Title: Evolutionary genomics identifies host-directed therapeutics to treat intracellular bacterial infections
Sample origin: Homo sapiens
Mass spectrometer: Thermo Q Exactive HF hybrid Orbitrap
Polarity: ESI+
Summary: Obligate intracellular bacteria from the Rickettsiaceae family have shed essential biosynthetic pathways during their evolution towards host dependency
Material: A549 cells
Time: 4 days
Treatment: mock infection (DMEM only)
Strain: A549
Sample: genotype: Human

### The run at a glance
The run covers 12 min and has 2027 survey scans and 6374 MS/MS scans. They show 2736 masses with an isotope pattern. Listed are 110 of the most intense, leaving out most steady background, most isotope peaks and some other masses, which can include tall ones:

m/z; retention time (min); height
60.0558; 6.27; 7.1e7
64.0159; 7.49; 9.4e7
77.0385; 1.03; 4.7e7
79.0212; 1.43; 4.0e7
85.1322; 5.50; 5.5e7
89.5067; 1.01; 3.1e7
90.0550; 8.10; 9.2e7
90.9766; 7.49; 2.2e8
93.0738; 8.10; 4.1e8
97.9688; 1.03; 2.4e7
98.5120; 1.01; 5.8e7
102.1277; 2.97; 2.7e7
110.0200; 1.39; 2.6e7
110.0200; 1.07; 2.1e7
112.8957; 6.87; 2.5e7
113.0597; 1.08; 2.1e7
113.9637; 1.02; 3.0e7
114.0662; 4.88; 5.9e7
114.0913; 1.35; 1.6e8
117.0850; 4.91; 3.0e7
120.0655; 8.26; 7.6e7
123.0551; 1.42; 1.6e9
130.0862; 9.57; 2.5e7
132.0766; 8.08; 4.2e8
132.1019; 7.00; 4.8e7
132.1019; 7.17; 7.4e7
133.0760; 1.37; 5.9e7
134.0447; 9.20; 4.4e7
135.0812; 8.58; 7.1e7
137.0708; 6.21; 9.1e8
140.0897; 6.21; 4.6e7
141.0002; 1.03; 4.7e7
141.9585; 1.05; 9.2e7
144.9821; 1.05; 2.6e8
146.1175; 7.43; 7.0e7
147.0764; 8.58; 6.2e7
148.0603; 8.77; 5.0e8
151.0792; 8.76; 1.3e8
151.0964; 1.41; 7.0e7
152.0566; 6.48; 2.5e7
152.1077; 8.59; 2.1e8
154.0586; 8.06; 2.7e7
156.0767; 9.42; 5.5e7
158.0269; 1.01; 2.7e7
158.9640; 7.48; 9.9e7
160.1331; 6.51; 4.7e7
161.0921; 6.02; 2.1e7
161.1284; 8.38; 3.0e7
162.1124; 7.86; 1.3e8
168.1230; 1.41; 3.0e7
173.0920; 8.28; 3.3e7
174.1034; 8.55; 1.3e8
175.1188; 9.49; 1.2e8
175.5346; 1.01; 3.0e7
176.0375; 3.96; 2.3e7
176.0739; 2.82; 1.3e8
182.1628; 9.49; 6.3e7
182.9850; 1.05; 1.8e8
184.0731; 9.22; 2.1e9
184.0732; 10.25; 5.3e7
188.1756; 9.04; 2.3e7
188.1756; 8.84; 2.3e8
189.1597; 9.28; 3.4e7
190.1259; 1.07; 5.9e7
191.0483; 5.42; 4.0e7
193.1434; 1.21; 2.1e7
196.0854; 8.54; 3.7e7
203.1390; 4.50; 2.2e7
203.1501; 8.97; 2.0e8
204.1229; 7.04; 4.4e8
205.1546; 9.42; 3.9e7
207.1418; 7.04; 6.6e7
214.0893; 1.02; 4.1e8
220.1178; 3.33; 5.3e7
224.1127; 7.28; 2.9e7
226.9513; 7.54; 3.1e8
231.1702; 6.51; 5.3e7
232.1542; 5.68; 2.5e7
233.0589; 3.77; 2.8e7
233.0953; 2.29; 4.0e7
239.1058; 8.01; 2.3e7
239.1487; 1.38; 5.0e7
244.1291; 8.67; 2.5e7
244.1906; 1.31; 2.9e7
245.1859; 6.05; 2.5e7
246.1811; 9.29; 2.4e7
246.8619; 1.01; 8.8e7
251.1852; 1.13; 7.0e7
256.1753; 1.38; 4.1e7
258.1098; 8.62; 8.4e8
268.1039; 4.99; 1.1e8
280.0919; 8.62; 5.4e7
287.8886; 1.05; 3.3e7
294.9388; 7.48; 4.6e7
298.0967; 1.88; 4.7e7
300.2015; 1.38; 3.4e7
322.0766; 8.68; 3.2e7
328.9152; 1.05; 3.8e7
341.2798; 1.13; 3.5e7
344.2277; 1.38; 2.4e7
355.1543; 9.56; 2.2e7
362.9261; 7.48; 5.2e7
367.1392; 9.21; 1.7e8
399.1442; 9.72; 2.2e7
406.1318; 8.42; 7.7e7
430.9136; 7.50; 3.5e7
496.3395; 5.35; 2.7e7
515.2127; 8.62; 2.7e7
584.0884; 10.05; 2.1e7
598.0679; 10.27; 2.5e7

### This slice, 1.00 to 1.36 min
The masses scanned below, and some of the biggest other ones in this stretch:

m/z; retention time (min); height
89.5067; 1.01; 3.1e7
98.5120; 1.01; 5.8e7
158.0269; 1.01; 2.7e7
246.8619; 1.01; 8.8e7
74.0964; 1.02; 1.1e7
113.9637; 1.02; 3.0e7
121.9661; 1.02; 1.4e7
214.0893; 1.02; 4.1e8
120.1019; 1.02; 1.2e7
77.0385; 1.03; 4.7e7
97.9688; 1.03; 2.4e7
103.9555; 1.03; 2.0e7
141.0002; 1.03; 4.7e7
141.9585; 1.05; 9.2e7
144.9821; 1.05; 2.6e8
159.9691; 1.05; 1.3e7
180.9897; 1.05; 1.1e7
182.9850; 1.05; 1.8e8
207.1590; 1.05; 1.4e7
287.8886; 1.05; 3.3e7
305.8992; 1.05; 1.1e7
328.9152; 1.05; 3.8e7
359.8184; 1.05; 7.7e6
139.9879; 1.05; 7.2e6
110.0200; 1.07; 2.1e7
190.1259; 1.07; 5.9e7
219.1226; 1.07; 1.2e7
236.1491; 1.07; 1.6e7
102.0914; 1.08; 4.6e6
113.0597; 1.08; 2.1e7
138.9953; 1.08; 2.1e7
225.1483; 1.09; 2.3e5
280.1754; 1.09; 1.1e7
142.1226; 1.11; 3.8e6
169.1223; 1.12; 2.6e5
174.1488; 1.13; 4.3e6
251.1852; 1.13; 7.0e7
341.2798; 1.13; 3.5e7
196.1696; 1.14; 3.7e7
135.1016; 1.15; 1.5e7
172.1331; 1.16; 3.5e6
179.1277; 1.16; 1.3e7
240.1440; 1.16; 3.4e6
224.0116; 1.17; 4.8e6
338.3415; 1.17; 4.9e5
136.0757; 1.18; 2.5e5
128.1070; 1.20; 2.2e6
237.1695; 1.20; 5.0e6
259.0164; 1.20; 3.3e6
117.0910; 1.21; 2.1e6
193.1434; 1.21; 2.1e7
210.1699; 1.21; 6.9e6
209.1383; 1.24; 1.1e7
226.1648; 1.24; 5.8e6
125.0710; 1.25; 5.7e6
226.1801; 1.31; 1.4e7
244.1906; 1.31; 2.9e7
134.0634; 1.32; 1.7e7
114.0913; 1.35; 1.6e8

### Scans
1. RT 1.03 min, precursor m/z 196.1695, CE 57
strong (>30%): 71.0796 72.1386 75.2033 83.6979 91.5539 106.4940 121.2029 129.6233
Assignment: Composition C12H22NO+; not identified further. This scan alone may not settle the call. Some main peaks are unassigned, so the spectrum may be mixed.

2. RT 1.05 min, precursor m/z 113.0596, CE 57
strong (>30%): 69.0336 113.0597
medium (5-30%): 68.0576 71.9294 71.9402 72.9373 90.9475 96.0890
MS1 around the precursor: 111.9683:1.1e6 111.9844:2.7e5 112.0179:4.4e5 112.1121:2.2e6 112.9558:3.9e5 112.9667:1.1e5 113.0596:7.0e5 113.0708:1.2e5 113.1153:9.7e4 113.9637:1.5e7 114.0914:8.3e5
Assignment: Composition C6H9O2+; not identified further. Estimated probability 0.93.
Ranked candidates for C6H10O3 [M+H-H2O]+: (Hydroxyethyl)methacrylate, C=C(C)C(=O)OCCO, p=30%; 2-hydroxyethyl but-2-enoate, CC=CC(=O)OCCO, p=3%; none of these, p=67%
Peak formulas, by exact mass: 113.0597 precursor; 69.0336 C4H5O+

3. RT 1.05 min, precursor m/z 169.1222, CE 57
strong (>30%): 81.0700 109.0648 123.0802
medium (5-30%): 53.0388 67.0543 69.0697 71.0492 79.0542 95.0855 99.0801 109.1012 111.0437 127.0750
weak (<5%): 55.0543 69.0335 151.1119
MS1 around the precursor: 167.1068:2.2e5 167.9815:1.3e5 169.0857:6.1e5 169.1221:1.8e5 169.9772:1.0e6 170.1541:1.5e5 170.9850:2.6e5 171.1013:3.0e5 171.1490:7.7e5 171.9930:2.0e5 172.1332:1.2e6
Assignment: C10H17O2+; most likely C10H16O2 as [M+H]+. No structure assigned. Estimated probability 0.89. The spectrum may be mixed.
Ranked candidates for C10H16O2 [M+H]+: diosphenol, CC1=C(O)C(=O)C(C(C)C)CC1, p=10%; Geranic acid, CC(C)=CCCC(C)=CC(=O)O, p=5%; Massoia lactone, CCCCCC1CC=CC(=O)O1, p=4%; none of these, p=81%
Peak formulas, by exact mass: 151.1119 C10H15O+; 127.0750 C7H11O2+; 123.0802 C8H11O+; 111.0437 C6H7O2+; 109.1012 C8H13+; 109.0648 C7H9O+; 99.0801 C6H11O+; 95.0855 C7H11+; 81.0700 C6H9+; 79.0542 C6H7+; 71.0492 C4H7O+; 69.0697 C5H9+; 69.0335 C4H5O+; 67.0543 C5H7+; 55.0543 C4H7+; 53.0388 C4H5+

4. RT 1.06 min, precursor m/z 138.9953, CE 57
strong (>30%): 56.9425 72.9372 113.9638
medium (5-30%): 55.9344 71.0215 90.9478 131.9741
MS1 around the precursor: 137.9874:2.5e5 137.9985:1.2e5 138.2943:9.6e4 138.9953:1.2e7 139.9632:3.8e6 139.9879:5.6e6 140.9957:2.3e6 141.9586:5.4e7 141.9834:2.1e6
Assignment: Likely inorganic or metal-containing ion. Estimated probability 0.80.

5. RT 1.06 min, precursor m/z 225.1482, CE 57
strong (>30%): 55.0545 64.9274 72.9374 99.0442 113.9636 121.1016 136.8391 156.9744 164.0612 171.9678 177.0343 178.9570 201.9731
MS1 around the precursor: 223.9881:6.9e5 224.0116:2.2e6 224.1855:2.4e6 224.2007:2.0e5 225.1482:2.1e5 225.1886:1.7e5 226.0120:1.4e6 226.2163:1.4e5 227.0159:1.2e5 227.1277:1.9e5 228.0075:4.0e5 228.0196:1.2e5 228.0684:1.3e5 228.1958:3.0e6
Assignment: Ion formula probably C13H21O3+. This scan alone may not settle the call. Some main peaks are unassigned, so the spectrum may be mixed.

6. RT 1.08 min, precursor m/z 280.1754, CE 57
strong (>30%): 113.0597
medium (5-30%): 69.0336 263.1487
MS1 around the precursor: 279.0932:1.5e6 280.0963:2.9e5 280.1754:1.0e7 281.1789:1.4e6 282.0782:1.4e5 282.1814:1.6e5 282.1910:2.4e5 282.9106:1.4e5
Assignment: C12H26NO6+; most likely C12H22O6 as [M+NH4]+. No structure assigned. Estimated probability 1.00.
Ranked candidates for C12H22O6 [M+NH4]+: C=C(C)C(=O)OCCOCCOCCOCCO, p=11%; O=C(OCCOCCOCCOCCO)C1CC1 (in silico), p=4%; none of these, p=85%
Peak formulas, by exact mass: 263.1487 C12H23O6+; 113.0597 C6H9O2+; 69.0336 C4H5O+

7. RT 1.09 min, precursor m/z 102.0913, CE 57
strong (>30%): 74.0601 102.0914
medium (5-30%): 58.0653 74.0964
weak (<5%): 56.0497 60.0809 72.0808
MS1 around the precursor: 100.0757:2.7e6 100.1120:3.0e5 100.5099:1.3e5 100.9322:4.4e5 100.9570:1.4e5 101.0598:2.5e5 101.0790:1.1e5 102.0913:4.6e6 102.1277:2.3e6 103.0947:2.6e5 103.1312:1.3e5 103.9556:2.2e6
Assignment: Composition C5H12NO+; not identified further. Estimated probability 1.00.
Peak formulas, by exact mass: 102.0914 precursor; 74.0964 C4H12N+; 74.0601 C3H8NO+; 72.0808 C4H10N+; 60.0809 C3H10N+; 58.0653 C3H8N+; 56.0497 C3H6N+

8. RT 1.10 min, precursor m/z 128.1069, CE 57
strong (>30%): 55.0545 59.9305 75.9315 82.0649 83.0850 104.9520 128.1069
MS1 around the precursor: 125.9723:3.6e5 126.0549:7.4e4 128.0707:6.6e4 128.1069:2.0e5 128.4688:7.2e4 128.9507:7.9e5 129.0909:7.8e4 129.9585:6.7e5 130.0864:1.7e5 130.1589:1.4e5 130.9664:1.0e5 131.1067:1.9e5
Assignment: Composition C7H14NO+; not identified further. Estimated probability 0.99.
Ranked candidates: N-Cyclohexylformamide, O=CNC1CCCCC1 as [M+H]+, p=8%; Cyclohexanecarboxamide, NC(=O)C1CCCCC1 as [M+H]+, p=5%; 2-Aminoheptanoic acid, CCCCCC(N)C(=O)O as [M+H-H2O]+, p=4%; 7-Aminoheptanoic acid, NCCCCCCC(=O)O as [M+H-H2O]+, p=3%; none of these, p=80%
Peak formulas, by exact mass: 128.1069 precursor; 83.0850 C6H11+; 82.0649 C5H8N+; 55.0545 C4H7+

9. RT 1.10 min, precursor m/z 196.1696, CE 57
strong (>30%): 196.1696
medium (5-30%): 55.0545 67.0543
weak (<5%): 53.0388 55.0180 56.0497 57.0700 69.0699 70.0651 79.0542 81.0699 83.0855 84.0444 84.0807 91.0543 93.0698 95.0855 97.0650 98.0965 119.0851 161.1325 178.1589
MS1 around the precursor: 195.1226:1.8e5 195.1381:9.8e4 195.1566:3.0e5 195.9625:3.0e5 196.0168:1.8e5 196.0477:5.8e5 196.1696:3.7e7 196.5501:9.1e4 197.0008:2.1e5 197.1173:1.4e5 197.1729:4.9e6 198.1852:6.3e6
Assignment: C12H22NO+; most likely C12H21NO as [M+H]+. No structure assigned. Estimated probability 0.75.
Ranked candidates for C12H21NO [M+H]+: 5-[(E)-oct-1-enyl]pyrrolidin-2-one, CCCCCCC=CC1CCC(=O)N1, p=17%; none of these, p=83%
Peak formulas, by exact mass: 196.1696 precursor; 178.1589 C12H20N+; 161.1325 C12H17+; 119.0851 C9H11+; 98.0965 C6H12N+; 97.0650 C6H9O+; 95.0855 C7H11+; 93.0698 C7H9+; 91.0543 C7H7+; 84.0807 C5H10N+; 84.0444 C4H6NO+; 83.0855 C6H11+; 81.0699 C6H9+; 79.0542 C6H7+; 70.0651 C4H8N+; 69.0699 C5H9+; 67.0543 C5H7+; 57.0700 C4H9+; 56.0497 C3H6N+; 55.0545 C4H7+; 55.0180 C3H3O+; 53.0388 C4H5+

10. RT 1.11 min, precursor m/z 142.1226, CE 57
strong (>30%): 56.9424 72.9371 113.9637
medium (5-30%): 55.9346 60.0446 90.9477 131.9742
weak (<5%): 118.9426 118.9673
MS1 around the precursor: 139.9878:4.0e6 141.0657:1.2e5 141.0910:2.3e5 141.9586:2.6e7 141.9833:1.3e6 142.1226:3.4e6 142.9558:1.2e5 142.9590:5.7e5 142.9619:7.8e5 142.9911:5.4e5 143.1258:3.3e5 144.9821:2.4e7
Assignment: Likely inorganic or metal-containing ion. Estimated probability 0.80. The spectrum may be mixed.

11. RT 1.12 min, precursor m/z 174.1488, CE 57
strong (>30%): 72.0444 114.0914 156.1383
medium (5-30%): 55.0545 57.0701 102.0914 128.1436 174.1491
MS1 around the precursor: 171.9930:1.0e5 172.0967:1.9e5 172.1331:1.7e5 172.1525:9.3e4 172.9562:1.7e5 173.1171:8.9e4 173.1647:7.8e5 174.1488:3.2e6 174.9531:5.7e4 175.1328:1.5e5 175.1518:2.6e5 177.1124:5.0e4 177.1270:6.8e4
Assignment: C9H20NO2+; most likely C9H19NO2 as [M+H]+. No structure assigned. Estimated probability 0.98.
Peak formulas, by exact mass: 174.1491 precursor; 156.1383 C9H18NO+; 128.1436 C8H18N+; 114.0914 C6H12NO+; 102.0914 C5H12NO+; 72.0444 C3H6NO+; 57.0701 C4H9+; 55.0545 C4H7+

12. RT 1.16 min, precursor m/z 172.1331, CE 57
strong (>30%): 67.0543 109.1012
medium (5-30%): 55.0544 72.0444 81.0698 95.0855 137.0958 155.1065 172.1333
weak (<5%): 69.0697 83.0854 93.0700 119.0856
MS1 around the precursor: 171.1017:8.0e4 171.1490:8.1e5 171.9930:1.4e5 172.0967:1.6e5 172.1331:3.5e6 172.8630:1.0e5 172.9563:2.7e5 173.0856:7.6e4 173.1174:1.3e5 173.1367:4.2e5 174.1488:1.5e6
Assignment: Composition C9H18NO2+; not identified further. Estimated probability 1.00.
Peak formulas, by exact mass: 172.1333 precursor; 155.1065 C9H15O2+; 137.0958 C9H13O+; 119.0856 C9H11+; 109.1012 C8H13+; 95.0855 C7H11+; 93.0700 C7H9+; 83.0854 C6H11+; 81.0698 C6H9+; 69.0697 C5H9+; 67.0543 C5H7+; 55.0544 C4H7+

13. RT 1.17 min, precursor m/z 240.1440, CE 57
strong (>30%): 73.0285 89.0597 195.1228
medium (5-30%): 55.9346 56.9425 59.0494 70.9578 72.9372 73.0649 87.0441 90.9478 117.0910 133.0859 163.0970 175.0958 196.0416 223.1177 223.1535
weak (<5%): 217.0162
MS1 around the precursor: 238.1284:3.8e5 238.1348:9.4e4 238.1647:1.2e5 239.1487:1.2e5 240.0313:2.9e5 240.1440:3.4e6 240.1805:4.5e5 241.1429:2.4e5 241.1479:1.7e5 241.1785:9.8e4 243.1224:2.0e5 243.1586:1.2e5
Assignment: [M+NH4]+ of C9H18O6, probably 2-[2-[2-(2-hydroxyethoxy)ethoxy]ethoxy]ethyl formate, O=COCCOCCOCCOCCO. Estimated probability 0.71. Class: Carboxylic acids and derivatives.
Ranked candidates for C9H18O6 [M+NH4]+: 2-[2-[2-(2-hydroxyethoxy)ethoxy]ethoxy]ethyl formate, O=COCCOCCOCCOCCO, p=71%; none of these, p=29%
Peak formulas, by exact mass: 223.1177 C9H19O6+; 195.1228 C8H19O5+; 175.0958 C8H15O4+; 163.0970 C7H15O4+; 133.0859 C6H13O3+ from *CCOCCOCCO; 117.0910 C6H13O2+; 89.0597 C4H9O2+ from *CCOCCO; 87.0441 C4H7O2+; 73.0649 C4H9O+; 73.0285 C3H5O2+; 59.0494 C3H7O+

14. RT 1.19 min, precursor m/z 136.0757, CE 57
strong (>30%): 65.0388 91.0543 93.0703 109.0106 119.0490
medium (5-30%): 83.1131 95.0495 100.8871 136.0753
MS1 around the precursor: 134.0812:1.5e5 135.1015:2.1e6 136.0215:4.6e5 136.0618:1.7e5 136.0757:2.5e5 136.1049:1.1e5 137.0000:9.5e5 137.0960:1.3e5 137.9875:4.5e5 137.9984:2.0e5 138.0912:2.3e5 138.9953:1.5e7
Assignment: Composition C8H10NO+; not identified further. Estimated probability 1.00. The spectrum may be mixed.
Peak formulas, by exact mass: 136.0753 precursor; 119.0490 C8H7O+; 95.0495 C6H7O+; 93.0703 C7H9+; 91.0543 C7H7+; 65.0388 C5H5+

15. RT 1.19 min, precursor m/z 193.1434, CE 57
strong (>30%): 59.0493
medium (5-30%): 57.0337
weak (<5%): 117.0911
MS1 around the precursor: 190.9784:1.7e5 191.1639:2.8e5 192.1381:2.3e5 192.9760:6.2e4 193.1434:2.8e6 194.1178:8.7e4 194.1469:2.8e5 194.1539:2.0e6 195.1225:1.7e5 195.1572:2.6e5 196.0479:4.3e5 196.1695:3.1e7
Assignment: C9H21O4+; most likely C9H20O4 as [M+H]+. No structure assigned. Estimated probability 0.98.
Ranked candidates for C9H20O4 [M+H]+: 2-[2-(2-hydroxypropoxy)propoxy]propan-1-ol, CC(O)COC(C)COC(C)CO, p=21%; 3-[3-(3-hydroxypropoxy)propoxy]propan-1-ol, OCCCOCCCOCCCO, p=13%; 1-[2-(2-hydroxypropoxy)propoxy]propan-2-ol, CC(O)COCC(C)OCC(C)O, p=5%; none of these, p=61%
Peak formulas, by exact mass: 117.0911 C6H13O2+; 59.0493 C3H7O+; 57.0337 C3H5O+

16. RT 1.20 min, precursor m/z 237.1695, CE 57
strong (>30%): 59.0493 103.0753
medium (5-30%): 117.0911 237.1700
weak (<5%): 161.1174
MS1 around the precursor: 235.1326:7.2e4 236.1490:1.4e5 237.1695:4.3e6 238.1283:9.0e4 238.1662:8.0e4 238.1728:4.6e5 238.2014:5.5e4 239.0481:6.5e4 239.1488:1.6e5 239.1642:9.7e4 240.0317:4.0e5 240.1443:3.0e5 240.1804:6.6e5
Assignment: C11H25O5+; most likely C11H24O5 as [M+H]+. No structure assigned. Estimated probability 0.99. Class: Organooxygen compounds.
Peak formulas, by exact mass: 237.1700 precursor; 161.1174 C8H17O3+; 117.0911 C6H13O2+; 103.0753 C5H11O2+; 59.0493 C3H7O+

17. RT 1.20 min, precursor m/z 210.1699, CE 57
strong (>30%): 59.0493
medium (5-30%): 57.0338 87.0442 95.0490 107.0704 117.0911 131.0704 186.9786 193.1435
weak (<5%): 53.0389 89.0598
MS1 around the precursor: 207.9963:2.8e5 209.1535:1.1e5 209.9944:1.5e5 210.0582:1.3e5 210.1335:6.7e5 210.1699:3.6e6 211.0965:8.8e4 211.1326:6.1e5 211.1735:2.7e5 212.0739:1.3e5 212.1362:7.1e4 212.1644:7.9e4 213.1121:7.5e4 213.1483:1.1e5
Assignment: Comes out with scan 15, and together they fit one molecule, C9H20O4, as [M+H]+ there and [M+NH4]+ here. So this ion is probably C9H24NO4+.
Ranked candidates for C9H20O4 [M+NH4]+: 1-[2-(2-hydroxypropoxy)propoxy]propan-2-ol, CC(O)COCC(C)OCC(C)O, p=14%; 3-[3-(3-hydroxypropoxy)propoxy]propan-1-ol, OCCCOCCCOCCCO, p=12%; 2-[2-(2-hydroxypropoxy)propoxy]propan-1-ol, CC(O)COC(C)COC(C)CO, p=7%; none of these, p=67%
Peak formulas, by exact mass: 193.1435 C9H21O4+; 117.0911 C6H13O2+; 107.0704 C4H11O3+; 95.0490 C6H7O+; 89.0598 C4H9O2+; 87.0442 C4H7O2+; 59.0493 C3H7O+; 57.0338 C3H5O+; 53.0389 C4H5+

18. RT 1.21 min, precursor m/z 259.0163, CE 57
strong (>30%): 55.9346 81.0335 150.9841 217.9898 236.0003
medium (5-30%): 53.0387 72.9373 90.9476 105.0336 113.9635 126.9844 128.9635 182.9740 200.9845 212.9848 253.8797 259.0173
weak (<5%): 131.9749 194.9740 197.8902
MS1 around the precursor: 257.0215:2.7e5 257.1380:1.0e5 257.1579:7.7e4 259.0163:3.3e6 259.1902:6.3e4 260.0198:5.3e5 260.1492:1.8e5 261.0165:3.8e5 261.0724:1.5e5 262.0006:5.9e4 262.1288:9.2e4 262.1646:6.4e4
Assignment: Likely inorganic or metal-containing ion. Estimated probability 0.80.

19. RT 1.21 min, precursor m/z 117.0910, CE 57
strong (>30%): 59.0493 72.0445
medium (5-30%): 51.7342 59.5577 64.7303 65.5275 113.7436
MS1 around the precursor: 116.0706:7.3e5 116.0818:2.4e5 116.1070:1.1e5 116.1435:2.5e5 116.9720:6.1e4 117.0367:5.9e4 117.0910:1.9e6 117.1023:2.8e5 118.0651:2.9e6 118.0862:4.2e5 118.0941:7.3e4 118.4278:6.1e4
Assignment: Composition C6H13O2+; not identified further.

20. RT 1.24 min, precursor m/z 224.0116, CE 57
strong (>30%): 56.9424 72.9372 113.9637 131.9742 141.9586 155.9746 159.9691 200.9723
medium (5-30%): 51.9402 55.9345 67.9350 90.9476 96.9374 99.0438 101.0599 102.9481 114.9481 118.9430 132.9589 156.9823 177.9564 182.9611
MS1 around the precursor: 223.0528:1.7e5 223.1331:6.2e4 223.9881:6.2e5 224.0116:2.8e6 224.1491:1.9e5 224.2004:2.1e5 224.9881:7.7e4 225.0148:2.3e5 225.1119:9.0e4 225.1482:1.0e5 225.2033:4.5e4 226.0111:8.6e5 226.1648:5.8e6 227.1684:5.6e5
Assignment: Likely inorganic or metal-containing ion. Estimated probability 0.80.

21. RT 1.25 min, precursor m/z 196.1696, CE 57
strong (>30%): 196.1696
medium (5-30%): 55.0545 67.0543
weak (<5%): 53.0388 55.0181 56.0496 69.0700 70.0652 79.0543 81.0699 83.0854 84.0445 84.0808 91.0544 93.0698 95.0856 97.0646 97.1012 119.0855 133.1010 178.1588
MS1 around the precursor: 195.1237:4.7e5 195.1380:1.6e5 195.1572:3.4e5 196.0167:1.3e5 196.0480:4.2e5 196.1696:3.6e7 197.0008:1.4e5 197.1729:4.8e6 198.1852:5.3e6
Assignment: C12H22NO+; most likely C12H21NO as [M+H]+. No structure assigned. Estimated probability 0.75.
Ranked candidates for C12H21NO [M+H]+: 5-[(E)-oct-1-enyl]pyrrolidin-2-one, CCCCCCC=CC1CCC(=O)N1, p=16%; none of these, p=84%
Peak formulas, by exact mass: 196.1696 precursor; 178.1588 C12H20N+; 133.1010 C10H13+; 119.0855 C9H11+; 97.1012 C7H13+; 97.0646 C6H9O+; 95.0856 C7H11+; 93.0698 C7H9+; 91.0544 C7H7+; 84.0808 C5H10N+; 84.0445 C4H6NO+; 83.0854 C6H11+; 81.0699 C6H9+; 79.0543 C6H7+; 70.0652 C4H8N+; 69.0700 C5H9+; 67.0543 C5H7+; 56.0496 C3H6N+; 55.0545 C4H7+; 55.0181 C3H3O+; 53.0388 C4H5+

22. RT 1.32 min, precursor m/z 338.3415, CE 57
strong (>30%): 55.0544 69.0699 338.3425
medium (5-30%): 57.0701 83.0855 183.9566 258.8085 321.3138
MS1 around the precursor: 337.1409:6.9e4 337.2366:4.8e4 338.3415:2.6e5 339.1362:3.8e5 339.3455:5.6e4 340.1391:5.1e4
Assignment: Composition C22H44NO+; not identified further. Estimated probability 1.00.
Peak formulas, by exact mass: 338.3425 precursor; 83.0855 C6H11+; 69.0699 C5H9+; 57.0701 C4H9+; 55.0544 C4H7+

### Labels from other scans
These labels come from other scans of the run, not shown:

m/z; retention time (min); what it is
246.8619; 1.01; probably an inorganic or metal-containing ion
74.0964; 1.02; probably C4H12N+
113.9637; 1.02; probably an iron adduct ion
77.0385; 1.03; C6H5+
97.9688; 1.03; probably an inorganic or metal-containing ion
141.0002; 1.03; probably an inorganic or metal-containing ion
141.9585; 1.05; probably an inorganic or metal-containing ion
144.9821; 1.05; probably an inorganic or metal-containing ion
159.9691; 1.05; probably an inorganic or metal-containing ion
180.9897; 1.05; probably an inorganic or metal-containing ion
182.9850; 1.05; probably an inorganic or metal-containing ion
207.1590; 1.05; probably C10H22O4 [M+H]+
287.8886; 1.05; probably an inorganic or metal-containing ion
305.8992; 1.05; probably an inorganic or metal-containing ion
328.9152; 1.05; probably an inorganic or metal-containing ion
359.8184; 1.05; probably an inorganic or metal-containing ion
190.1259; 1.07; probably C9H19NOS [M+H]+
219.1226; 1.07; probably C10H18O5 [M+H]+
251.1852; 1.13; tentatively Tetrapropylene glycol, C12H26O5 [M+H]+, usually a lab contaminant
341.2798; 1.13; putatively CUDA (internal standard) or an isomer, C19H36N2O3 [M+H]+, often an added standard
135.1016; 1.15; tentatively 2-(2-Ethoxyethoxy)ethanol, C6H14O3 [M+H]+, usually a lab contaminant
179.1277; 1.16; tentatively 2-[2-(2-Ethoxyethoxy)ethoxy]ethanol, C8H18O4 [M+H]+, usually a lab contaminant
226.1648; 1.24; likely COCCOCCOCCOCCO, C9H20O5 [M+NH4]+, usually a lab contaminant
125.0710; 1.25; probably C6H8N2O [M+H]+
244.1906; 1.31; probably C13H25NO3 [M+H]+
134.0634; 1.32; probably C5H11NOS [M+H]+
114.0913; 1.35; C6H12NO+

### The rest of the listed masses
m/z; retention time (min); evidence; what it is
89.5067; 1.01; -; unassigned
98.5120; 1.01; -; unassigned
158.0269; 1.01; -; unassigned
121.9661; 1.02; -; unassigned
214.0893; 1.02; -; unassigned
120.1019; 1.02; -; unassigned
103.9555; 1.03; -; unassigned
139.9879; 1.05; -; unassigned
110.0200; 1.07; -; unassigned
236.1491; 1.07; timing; probably [M+NH4]+ of the molecule that gives 219.1226 (C10H18O5)
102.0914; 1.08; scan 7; C5H12NO+
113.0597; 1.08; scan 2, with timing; C6H9O2+, probably an in-source fragment of the molecule that gives 280.1754 (C12H22O6)
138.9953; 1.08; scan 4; probably an inorganic or metal-containing ion
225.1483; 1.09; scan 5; tentatively C13H21O3+ (the spectrum may be mixed)
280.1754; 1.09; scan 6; probably C12H22O6 [M+NH4]+
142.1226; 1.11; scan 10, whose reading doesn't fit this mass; unassigned
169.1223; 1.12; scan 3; probably C10H16O2 [M+H]+ (the spectrum may be mixed)
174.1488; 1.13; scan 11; probably C9H19NO2 [M+H]+
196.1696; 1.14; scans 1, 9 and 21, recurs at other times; probably C12H21NO [M+H]+ (perhaps background, or a peak's tail)
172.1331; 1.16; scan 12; C9H18NO2+
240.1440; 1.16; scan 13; likely 2-[2-[2-(2-hydroxyethoxy)ethoxy]ethoxy]ethyl formate, C9H18O6 [M+NH4]+, usually a lab contaminant
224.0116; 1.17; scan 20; probably an inorganic or metal-containing ion
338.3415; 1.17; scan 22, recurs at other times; C22H44NO+ (perhaps background, or a peak's tail)
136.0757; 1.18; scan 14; C8H10NO+ (the spectrum may be mixed)
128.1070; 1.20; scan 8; C7H14NO+
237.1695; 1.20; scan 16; probably C11H24O5 [M+H]+
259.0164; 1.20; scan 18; probably an inorganic or metal-containing ion
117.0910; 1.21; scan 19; probably C6H13O2+
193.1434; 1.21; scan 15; probably C9H20O4 [M+H]+
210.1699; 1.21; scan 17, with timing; probably [M+NH4]+ of the molecule that gives 193.1434 (C9H20O4)
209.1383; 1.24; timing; probably [M+H]+ of the molecule that gives 226.1648 (likely COCCOCCOCCOCCO), usually a lab contaminant
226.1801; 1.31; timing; probably [M+H-H2O]+ of the molecule that gives 244.1906 (C13H25NO3)

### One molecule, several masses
- At 1.07 min, 2 masses probably come from one molecule, C10H18O5: 219.1226 [M+H]+ and 236.1491 [M+NH4]+.
- At 1.09 min, 2 masses probably come from one molecule, C12H22O6: 280.1754 [M+NH4]+ and 113.0597 fragment.
- At 1.21 min, 2 masses probably come from one molecule, C9H20O4: 193.1434 [M+H]+ and 210.1699 [M+NH4]+.
- At 1.24 min, 2 masses probably come from one molecule, likely COCCOCCOCCOCCO (C9H20O5), usually a lab contaminant: 226.1648 [M+NH4]+ and 209.1383 [M+H]+.
- At 1.31 min, 2 masses probably come from one molecule, C13H25NO3: 244.1906 [M+H]+ and 226.1801 [M+H-H2O]+.